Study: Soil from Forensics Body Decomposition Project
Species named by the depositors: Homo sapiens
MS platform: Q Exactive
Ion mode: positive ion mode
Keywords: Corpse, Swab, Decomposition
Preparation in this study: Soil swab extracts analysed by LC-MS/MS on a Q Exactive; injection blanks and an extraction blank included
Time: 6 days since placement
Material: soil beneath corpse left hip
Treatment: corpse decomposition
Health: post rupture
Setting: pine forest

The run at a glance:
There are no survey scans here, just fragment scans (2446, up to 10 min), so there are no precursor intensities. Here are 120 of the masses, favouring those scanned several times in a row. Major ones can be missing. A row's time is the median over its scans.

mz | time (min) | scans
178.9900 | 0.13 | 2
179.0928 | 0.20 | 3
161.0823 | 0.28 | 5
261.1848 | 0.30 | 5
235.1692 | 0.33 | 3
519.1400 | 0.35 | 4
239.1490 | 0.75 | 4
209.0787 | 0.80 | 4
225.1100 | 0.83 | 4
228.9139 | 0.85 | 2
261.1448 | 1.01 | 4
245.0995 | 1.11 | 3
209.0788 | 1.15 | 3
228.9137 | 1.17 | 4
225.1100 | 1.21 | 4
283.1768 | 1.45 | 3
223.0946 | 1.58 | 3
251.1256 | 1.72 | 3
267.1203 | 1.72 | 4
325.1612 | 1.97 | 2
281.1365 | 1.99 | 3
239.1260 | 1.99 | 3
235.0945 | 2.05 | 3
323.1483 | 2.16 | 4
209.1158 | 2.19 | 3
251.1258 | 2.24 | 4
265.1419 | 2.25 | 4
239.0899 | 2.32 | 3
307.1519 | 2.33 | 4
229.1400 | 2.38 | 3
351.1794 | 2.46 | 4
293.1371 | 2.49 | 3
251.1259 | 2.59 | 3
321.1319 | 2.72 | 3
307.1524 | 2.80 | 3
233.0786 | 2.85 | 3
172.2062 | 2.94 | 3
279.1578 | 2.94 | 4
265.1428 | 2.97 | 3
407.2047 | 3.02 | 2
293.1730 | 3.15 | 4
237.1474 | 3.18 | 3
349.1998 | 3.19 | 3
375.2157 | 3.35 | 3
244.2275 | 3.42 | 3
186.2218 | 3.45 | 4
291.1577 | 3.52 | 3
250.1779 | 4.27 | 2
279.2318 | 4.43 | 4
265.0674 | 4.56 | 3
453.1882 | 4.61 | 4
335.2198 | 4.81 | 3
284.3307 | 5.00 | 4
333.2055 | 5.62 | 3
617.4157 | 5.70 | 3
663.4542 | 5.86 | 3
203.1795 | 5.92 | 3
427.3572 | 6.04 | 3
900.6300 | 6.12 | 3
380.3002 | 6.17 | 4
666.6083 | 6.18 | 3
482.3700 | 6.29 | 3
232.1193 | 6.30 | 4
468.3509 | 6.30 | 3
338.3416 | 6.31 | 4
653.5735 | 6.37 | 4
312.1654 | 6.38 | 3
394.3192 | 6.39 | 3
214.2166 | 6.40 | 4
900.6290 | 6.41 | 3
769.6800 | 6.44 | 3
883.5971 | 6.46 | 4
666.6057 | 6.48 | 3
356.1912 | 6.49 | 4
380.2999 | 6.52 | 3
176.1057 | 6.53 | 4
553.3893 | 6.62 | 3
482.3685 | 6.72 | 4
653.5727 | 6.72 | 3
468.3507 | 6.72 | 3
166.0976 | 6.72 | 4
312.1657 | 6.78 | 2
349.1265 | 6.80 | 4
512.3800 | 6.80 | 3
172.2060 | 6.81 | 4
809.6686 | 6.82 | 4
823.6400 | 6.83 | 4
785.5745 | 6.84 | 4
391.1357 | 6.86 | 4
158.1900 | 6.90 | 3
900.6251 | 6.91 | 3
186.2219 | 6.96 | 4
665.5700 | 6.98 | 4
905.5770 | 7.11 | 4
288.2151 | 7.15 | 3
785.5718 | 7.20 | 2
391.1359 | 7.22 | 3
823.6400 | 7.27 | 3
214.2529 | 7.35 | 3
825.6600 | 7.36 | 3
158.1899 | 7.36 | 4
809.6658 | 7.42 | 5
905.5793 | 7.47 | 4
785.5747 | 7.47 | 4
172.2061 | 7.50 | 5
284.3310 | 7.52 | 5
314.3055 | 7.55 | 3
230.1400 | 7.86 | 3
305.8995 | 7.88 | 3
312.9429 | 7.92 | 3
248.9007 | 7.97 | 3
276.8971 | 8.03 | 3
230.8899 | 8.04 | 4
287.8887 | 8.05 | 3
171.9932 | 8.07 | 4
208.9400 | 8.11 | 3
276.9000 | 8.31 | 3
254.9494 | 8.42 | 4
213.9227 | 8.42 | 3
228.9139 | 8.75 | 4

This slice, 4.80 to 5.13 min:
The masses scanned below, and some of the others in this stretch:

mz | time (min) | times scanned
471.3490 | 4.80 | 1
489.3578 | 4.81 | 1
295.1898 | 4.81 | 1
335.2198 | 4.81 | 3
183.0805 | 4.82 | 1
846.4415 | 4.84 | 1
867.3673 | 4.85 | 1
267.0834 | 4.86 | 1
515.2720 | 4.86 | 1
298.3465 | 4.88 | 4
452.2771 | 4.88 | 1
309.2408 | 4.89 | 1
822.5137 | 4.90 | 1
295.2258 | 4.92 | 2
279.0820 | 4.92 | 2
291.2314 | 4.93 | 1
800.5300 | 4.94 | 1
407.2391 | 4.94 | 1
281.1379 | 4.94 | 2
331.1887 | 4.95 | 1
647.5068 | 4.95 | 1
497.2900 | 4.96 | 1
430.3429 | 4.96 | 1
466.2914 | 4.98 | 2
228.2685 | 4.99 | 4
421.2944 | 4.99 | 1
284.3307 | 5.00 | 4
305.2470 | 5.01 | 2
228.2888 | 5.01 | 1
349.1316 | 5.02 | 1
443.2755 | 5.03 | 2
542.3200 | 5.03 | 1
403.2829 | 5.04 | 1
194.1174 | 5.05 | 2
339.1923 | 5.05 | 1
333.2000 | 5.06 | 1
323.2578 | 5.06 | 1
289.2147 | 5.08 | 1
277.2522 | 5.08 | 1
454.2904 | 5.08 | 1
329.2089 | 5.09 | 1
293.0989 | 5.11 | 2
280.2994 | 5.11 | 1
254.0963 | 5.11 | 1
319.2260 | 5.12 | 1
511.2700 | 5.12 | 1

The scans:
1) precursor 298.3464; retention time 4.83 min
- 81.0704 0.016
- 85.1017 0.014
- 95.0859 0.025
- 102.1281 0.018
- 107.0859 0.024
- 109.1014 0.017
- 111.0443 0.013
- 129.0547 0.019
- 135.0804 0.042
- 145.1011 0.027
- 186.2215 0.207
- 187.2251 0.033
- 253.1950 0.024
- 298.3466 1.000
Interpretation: The ion is C20H44N+. Likely class: Organonitrogen compounds.
Peak assignments:
- 85.1017 C6H13+
- 102.1281 C6H16N+
- 186.2215 C12H28N+
- 298.3466 precursor

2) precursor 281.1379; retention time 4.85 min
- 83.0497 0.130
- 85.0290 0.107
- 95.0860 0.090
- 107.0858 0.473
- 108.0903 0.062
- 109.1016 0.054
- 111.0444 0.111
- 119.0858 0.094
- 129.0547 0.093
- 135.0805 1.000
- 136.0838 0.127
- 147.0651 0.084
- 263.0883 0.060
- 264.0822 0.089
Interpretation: The ion is C15H21O5+.
Structure candidates for C15H22O6 [M+H-H2O]+, most likely first:
- 9% Cc1ccc(C2OC(CO)C(O)C(C(O)CO)O2)cc1C
- 5% Cc1ccc(C2OCC(O)C(C(O)C(O)CO)O2)c(C)c1
- 86% something else
Peak assignments:
- 83.0497 C5H7O+
- 85.0290 C4H5O2+
- 95.0860 C7H11+
- 107.0858 C8H11+
- 109.1016 C8H13+
- 111.0444 C6H7O2+
- 119.0858 C9H11+
- 129.0547 C6H9O3+
- 135.0805 C9H11O+
- 147.0651 C6H11O4+

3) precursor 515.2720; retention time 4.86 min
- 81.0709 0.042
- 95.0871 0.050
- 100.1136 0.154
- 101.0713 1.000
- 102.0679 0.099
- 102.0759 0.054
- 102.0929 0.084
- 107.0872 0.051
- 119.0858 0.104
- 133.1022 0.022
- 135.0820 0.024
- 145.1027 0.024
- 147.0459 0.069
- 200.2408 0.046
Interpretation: Small ions: 119.0858 C9H11+, 101.0713 C4H9N2O+. No formula scored well. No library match.

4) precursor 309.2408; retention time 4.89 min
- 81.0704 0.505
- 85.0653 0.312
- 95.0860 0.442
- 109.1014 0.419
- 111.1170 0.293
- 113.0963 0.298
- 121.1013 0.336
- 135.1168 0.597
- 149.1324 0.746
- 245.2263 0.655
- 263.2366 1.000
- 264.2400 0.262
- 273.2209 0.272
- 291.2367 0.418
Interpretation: The ion is C19H33O3+.
Peak assignments:
- 81.0704 C6H9+
- 85.0653 C5H9O+
- 95.0860 C7H11+
- 109.1014 C8H13+
- 111.1170 C8H15+
- 113.0963 C7H13O+
- 121.1013 C9H13+
- 135.1168 C10H15+
- 149.1324 C11H17+
- 245.2263 C18H29+ (CH2O2 + H2O lost)
- 263.2366 C18H31O+ (CH2O2 lost)
- 273.2209 C19H29O+ (2 H2O lost)

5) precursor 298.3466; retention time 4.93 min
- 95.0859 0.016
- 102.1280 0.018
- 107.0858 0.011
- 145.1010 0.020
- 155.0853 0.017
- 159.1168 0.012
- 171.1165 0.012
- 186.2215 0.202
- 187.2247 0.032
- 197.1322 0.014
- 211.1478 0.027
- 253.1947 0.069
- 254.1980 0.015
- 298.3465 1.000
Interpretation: The ion is C20H44N+. Likely class: Organonitrogen compounds.
Peak assignments:
- 102.1280 C6H16N+
- 186.2215 C12H28N+
- 298.3465 precursor

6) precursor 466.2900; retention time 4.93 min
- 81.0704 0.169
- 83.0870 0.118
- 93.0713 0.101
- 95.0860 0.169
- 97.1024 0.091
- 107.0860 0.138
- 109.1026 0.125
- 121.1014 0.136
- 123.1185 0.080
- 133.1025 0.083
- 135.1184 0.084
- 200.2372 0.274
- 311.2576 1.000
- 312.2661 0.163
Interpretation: Tentative composition C22H45NO7P+. This scan alone may not settle the call.
Peak assignments:
- 81.0704 C6H9+
- 95.0860 C7H11+
- 97.1024 C7H13+
- 107.0860 C8H11+
- 121.1014 C9H13+
- 133.1025 C10H13+
- 200.2372 C13H30N+
- 311.2576 C19H35O3+

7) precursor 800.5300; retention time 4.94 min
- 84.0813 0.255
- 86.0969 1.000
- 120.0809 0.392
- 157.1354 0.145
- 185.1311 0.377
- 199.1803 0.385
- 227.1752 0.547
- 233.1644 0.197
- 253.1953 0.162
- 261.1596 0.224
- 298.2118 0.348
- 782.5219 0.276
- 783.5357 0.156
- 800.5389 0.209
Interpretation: C42H70N7O8+; most likely C42H69N7O8 as [M+H]+. No structure assigned. Likely class: Carboxylic acids and derivatives.
Peak assignments:
- 84.0813 C5H10N+
- 86.0969 C5H12N+
- 120.0809 C8H10N+
- 199.1803 C11H23N2O+
- 227.1752 C12H23N2O2+
- 233.1644 C14H21N2O+
- 253.1953 C19H25+
- 261.1596 C15H21N2O2+
- 782.5219 C42H68N7O7+ (H2O lost)
- 800.5389 precursor

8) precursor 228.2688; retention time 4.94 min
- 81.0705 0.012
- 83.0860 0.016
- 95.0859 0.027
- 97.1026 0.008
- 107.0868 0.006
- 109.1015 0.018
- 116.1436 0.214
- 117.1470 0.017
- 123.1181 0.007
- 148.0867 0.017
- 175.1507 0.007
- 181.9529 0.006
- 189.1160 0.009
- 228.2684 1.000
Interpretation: The ion is C15H34N+. Likely class: Organonitrogen compounds.
Peak assignments:
- 83.0860 C6H11+
- 116.1436 C7H18N+
- 228.2684 precursor

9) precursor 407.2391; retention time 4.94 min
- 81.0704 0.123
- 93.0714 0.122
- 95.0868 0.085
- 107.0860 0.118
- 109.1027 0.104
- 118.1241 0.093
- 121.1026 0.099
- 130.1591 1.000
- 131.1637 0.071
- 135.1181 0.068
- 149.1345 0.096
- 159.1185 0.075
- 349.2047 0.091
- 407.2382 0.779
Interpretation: Small ions: 135.1181 C10H15+, 130.1591 C8H20N+, 107.0860 C8H11+, 81.0704 C6H9+. No formula scored well. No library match.

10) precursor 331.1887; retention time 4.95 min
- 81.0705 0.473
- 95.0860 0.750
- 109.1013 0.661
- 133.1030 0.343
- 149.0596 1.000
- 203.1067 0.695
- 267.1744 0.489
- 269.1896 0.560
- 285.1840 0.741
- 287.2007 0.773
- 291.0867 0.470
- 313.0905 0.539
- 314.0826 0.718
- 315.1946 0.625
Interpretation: Losses from the precursor: CO2 to 287.2007, CH2O2 to 285.1840, CH2O2 + H2O to 267.1744. Small ions: 109.1013 C8H13+, 95.0860 C7H11+, 81.0705 C6H9+. Tentative formulas, best first: C20H27O4+ 0.33. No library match.

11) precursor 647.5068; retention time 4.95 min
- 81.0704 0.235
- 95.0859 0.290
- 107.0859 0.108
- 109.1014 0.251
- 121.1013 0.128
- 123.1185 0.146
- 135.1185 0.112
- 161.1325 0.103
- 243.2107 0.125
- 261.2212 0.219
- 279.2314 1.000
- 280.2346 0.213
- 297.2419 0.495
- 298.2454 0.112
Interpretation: Small ions: 161.1325 C12H17+, 121.1013 C9H13+, 109.1014 C8H13+, 107.0859 C8H11+, 95.0859 C7H11+, 81.0704 C6H9+. No formula scored well. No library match.

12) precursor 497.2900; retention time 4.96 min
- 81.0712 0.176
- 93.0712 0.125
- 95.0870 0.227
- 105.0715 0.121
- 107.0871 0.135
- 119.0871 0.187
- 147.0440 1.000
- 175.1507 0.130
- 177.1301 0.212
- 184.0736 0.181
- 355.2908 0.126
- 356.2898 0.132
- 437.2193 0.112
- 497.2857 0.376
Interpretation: Tentative composition C30H41O6+. This scan alone may not settle the call.

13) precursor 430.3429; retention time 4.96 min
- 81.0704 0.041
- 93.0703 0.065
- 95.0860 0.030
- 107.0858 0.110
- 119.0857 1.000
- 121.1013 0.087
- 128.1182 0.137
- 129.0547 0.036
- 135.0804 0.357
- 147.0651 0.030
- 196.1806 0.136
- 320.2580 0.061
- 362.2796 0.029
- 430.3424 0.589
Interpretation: Small ions: 121.1013 C9H13+, 119.0857 C9H11+, 107.0858 C8H11+, 93.0703 C7H9+. Tentative formulas, best first: C26H44N3O2+ 0.24. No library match.

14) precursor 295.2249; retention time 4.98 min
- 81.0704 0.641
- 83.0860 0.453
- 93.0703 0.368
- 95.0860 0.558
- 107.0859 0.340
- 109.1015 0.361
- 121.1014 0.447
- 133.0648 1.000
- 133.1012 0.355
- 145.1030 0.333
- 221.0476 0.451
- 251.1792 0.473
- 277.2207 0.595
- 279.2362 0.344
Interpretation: C18H31O3+; most likely C18H30O3 as [M+H]+. No structure assigned.
Peak assignments:
- 81.0704 C6H9+
- 83.0860 C6H11+
- 93.0703 C7H9+
- 95.0860 C7H11+
- 107.0859 C8H11+
- 109.1015 C8H13+
- 121.1014 C9H13+
- 133.0648 C9H9O+
- 133.1012 C10H13+

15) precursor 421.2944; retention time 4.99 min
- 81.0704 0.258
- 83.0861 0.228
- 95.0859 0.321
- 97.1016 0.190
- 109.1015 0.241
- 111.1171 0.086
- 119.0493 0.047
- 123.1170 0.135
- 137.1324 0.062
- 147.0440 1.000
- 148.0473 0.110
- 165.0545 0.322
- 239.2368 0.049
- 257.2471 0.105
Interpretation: [M+H]+ of C25H40O5; a weak lead is O=C(C=Cc1ccc(O)cc1)OC(CCCCCCO)CCCCCCCCCO or something close to it.
Structure candidates for C25H40O5 [M+H]+, most likely first:
- 32% O=C(C=Cc1ccc(O)cc1)OC(CCCCCCO)CCCCCCCCCO
- 68% something else
Peak assignments:
- 81.0704 C6H9+
- 83.0861 C6H11+
- 95.0859 C7H11+
- 97.1016 C7H13+
- 109.1015 C8H13+
- 111.1171 C8H15+
- 119.0493 C8H7O+
- 123.1170 C9H15+
- 137.1324 C10H17+
- 147.0440 C9H7O2+
- 165.0545 C9H9O3+
- 239.2368 C16H31O+
- 257.2471 C16H33O2+

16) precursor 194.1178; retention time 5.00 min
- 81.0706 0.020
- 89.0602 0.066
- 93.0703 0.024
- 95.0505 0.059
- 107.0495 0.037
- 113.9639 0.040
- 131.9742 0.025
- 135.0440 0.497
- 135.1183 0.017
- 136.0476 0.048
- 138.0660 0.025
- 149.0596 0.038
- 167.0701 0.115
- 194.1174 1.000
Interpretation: The ion is C11H16NO2+.
Structure candidates for C11H16NO2 [M]+, most likely first:
- 9% (4-carboxyphenyl)methyl-trimethylazanium, C[N+](C)(C)Cc1ccc(C(=O)O)cc1
- 5% C[N+](C)(C)CC(=O)c1ccc(O)cc1 (in silico)
- 86% something else
Peak assignments:
- 93.0703 C7H9+
- 107.0495 C7H7O+ (C4H9NO lost)
- 135.0440 C8H7O2+ (C3H9N lost)
- 149.0596 C9H9O2+ (C2H7N lost)
- 194.1174 precursor

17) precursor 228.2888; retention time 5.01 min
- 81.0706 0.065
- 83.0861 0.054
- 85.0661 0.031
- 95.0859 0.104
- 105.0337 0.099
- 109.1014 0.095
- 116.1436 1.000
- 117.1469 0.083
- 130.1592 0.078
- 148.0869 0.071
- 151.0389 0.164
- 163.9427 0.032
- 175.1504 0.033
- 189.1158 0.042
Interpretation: No formula scored well. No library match.

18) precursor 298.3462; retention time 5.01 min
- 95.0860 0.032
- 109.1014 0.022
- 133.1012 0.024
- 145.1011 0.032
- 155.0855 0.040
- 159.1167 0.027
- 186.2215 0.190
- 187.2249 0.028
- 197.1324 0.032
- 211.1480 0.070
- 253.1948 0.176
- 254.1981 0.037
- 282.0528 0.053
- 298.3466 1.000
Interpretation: The ion is C20H44N+.

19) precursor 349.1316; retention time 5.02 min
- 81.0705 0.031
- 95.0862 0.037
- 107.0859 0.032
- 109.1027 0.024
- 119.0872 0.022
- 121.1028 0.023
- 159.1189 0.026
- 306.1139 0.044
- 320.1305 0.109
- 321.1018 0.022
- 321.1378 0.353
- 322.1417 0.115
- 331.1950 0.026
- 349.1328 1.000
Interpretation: Losses from the precursor: CO to 321.1378. Small ions: 107.0859 C8H11+, 95.0862 C7H11+, 81.0705 C6H9+. No formula scored well. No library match.

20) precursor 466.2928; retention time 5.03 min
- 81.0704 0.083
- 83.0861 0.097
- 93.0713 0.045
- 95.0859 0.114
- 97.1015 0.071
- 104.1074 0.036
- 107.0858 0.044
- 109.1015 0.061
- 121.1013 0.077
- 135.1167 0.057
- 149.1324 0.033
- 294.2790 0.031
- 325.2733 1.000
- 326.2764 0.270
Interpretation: Lipid: LPE 17:1 (C22H44NO7P, [M+H]+).
Peak assignments:
- 81.0704 C6H9+
- 83.0861 C6H11+
- 95.0859 C7H11+
- 97.1015 C7H13+
- 107.0858 C8H11+
- 109.1015 C8H13+
- 121.1013 C9H13+
- 135.1167 C10H15+
- 325.2733 C20H37O3+

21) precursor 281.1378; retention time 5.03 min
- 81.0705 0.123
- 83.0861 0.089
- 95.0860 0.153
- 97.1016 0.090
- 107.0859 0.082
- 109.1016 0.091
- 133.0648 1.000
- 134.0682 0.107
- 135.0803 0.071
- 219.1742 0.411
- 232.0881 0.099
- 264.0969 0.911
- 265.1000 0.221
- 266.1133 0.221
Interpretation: C15H21O5+; most likely C15H20O5 as [M+H]+. No structure assigned.

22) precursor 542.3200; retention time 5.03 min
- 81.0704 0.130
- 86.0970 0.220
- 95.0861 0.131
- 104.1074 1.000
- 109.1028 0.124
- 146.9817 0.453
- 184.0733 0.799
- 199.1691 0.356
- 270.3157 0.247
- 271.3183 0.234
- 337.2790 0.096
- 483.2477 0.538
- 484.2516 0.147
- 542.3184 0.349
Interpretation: A weak lead: LPC 18:2, C26H50NO7P, [M+Na]+.
Peak assignments:
- 81.0704 C6H9+
- 86.0970 C5H12N+
- 95.0861 C7H11+
- 104.1074 C5H14NO+
- 146.9817 C2H5NaO4P+
- 199.1691 C12H23O2+
- 270.3157 C18H40N+
- 483.2477 C23H41NaO7P+ (C3H9N lost)
- 542.3184 precursor

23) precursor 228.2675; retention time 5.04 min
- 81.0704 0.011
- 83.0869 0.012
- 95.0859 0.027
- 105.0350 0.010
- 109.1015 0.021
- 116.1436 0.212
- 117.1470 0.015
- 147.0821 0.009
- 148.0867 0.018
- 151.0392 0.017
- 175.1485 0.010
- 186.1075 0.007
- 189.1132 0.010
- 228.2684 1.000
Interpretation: The ion is C15H34N+. Likely class: Organonitrogen compounds. This scan alone may not settle the call.
Peak assignments:
- 116.1436 C7H18N+
- 228.2684 precursor

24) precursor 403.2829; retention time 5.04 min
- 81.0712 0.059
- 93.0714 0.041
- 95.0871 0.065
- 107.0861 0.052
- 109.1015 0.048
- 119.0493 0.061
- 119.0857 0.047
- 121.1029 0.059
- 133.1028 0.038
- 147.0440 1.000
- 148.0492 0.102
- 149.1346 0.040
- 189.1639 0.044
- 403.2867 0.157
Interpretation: Tentative composition C25H39O4+. This scan alone may not settle the call.
Peak assignments:
- 107.0861 C8H11+
- 109.1015 C8H13+
- 119.0493 C8H7O+
- 119.0857 C9H11+
- 147.0440 C9H7O2+
- 189.1639 C14H21+
- 403.2867 precursor

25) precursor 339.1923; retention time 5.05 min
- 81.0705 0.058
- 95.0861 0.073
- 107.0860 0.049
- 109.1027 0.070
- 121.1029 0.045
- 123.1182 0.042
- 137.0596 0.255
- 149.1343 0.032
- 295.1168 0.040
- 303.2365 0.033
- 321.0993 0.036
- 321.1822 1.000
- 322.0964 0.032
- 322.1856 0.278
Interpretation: C20H28NaO3+; most likely C20H28O3 as [M+Na]+. No structure assigned. Likely class: Prenol lipids. This ion alone may not settle the call.
Peak assignments:
- 81.0705 C6H9+
- 95.0861 C7H11+
- 107.0860 C8H11+
- 137.0596 C8H9O2+
- 321.1822 C20H26NaO2+ (H2O lost)

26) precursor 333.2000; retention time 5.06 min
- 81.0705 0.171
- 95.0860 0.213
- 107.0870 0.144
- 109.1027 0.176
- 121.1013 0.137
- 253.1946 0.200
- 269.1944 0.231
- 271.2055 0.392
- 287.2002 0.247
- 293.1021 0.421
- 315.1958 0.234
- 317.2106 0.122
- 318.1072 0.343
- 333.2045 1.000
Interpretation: Small ions: 121.1013 C9H13+, 95.0860 C7H11+, 81.0705 C6H9+. No formula scored well. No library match.

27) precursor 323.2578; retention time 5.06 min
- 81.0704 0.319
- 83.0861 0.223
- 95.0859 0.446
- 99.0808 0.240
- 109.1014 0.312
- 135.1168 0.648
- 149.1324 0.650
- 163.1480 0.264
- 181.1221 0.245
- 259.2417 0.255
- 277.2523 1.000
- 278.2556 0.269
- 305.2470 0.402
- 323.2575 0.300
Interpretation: C20H35O3+; most likely C20H34O3 as [M+H]+. No structure assigned. Likely class: Prenol lipids.
Structure candidates for C20H34O3 [M+H]+, most likely first:
- 13% Imbricatolic Acid, C=C1CCC2C(C)(C(=O)O)CCCC2(C)C1CCC(C)CCO
- 87% something else
Peak assignments:
- 81.0704 C6H9+
- 83.0861 C6H11+
- 95.0859 C7H11+
- 99.0808 C6H11O+
- 109.1014 C8H13+
- 135.1168 C10H15+
- 149.1324 C11H17+
- 163.1480 C12H19+
- 181.1221 C11H17O2+
- 259.2417 C19H31+ (CH2O2 + H2O lost)
- 277.2523 C19H33O+ (CH2O2 lost)
- 305.2470 C20H33O2+ (H2O lost)
- 323.2575 precursor

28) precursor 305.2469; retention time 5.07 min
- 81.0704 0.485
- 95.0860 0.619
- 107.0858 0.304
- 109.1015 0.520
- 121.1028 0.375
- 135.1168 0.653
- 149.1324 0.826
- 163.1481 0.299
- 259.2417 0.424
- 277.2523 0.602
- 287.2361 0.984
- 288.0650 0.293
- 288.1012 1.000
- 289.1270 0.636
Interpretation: Comes out with scan 27, and the two masses fit one molecule, C20H34O3, as [M+H]+ there and [M+H-H2O]+ here. From this scan alone: Losses from the precursor: H2O to 287.2361, CO to 277.2523, CH2O2 to 259.2417. Small ions: 163.1481 C12H19+, 149.1324 C11H17+, 135.1168 C10H15+, 109.1015 C8H13+, 107.0858 C8H11+, 95.0860 C7H11+, 81.0704 C6H9+. No formula scored well. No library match.

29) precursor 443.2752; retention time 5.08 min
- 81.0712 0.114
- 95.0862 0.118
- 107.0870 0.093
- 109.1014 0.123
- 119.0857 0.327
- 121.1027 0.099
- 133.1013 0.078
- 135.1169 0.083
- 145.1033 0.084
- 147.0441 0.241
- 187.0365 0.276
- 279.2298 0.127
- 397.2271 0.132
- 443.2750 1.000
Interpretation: Appears at about the same time as scan 15, and the two masses fit one molecule, C25H40O5, as [M+H]+ there and [M+Na]+ here. That would make the ion C25H40NaO5+.
Peak assignments:
- 95.0862 C7H11+
- 109.1014 C8H13+
- 119.0857 C9H11+
- 133.1013 C10H13+
- 135.1169 C10H15+
- 147.0441 C9H7O2+
- 187.0365 C9H8NaO3+
- 279.2298 C16H32NaO2+
- 443.2750 precursor

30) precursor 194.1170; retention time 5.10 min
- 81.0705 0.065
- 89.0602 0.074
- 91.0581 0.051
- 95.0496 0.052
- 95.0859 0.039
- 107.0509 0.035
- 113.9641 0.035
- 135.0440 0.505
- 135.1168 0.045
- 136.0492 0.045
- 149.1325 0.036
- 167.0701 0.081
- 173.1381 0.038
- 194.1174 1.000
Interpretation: The ion is C11H16NO2+. This scan alone may not settle the call.
Peak assignments:
- 81.0705 C6H9+
- 95.0496 C6H7O+ (C5H9NO lost)
- 95.0859 C7H11+ (C4H5NO2 lost)
- 135.0440 C8H7O2+ (C3H9N lost)
- 135.1168 C10H15+ (CHNO2 lost)
- 194.1174 precursor

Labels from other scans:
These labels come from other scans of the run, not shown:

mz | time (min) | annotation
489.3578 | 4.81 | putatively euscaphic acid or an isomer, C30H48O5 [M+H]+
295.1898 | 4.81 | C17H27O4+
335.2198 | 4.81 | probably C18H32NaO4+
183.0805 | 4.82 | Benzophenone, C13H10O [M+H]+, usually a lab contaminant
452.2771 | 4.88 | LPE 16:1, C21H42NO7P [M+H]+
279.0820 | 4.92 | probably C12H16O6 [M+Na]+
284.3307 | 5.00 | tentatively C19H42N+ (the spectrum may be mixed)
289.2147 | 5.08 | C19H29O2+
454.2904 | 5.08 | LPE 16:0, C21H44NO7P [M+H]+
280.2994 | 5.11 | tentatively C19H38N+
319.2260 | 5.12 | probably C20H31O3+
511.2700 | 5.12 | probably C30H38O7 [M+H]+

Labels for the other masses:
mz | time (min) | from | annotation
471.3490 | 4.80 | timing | probably [M+H-H2O]+ of the molecule that gives 489.3578 (putatively euscaphic acid or an isomer)
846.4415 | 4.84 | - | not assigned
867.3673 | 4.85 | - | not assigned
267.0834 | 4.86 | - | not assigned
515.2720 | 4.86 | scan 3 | not assigned
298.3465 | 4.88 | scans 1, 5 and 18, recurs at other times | C20H44N+ (perhaps background, or a peak's tail)
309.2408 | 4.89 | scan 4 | C19H33O3+
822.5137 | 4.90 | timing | probably [M+Na]+ of the molecule that gives 800.5300 (C42H69N7O8)
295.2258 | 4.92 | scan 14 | probably C18H30O3 [M+H]+
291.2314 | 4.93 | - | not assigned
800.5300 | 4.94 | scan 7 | probably C42H69N7O8 [M+H]+
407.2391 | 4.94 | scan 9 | not assigned
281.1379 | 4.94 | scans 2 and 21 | probably C15H20O5 [M+H]+
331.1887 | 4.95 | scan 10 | not assigned
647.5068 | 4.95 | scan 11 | not assigned
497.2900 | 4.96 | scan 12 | tentatively C30H41O6+
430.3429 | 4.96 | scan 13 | not assigned
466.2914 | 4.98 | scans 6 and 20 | LPE 17:1, C22H44NO7P [M+H]+
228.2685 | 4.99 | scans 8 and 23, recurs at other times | C15H34N+ (perhaps background, or a peak's tail)
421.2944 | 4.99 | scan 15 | tentatively O=C(C=Cc1ccc(O)cc1)OC(CCCCCCO)CCCCCCCCCO or an isomer, C25H40O5 [M+H]+
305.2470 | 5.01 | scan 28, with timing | probably [M+H-H2O]+ of the molecule that gives 323.2578 (C20H34O3)
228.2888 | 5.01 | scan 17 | not assigned
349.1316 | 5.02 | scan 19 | not assigned
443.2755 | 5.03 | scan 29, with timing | probably [M+Na]+ of the molecule that gives 421.2944 (tentatively O=C(C=Cc1ccc(O)cc1)OC(CCCCCCO)CCCCCCCCCO or an isomer)
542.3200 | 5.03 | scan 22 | tentatively LPC 18:2, C26H50NO7P [M+Na]+
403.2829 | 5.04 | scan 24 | tentatively C25H39O4+
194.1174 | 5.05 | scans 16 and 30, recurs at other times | C11H16NO2+ (perhaps background, or a peak's tail)
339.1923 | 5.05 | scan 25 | probably C20H28O3 [M+Na]+
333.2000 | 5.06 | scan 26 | not assigned
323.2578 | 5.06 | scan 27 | probably C20H34O3 [M+H]+
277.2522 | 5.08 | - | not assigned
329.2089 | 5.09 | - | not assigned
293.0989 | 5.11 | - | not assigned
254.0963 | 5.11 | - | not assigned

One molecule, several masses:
- At 4.81 min, 2 masses probably come from one molecule, putatively euscaphic acid or an isomer (C30H48O5): 489.3578 [M+H]+ and 471.3490 [M+H-H2O]+.
- At 4.94 min, 2 masses probably come from one molecule, C42H69N7O8: 800.5300 [M+H]+ and 822.5137 [M+Na]+.
- At 4.99 min, 2 masses probably come from one molecule, tentatively O=C(C=Cc1ccc(O)cc1)OC(CCCCCCO)CCCCCCCCCO or an isomer (C25H40O5): 421.2944 [M+H]+ and 443.2755 [M+Na]+.
- At 5.06 min, 2 masses probably come from one molecule, C20H34O3: 323.2578 [M+H]+ and 305.2470 [M+H-H2O]+.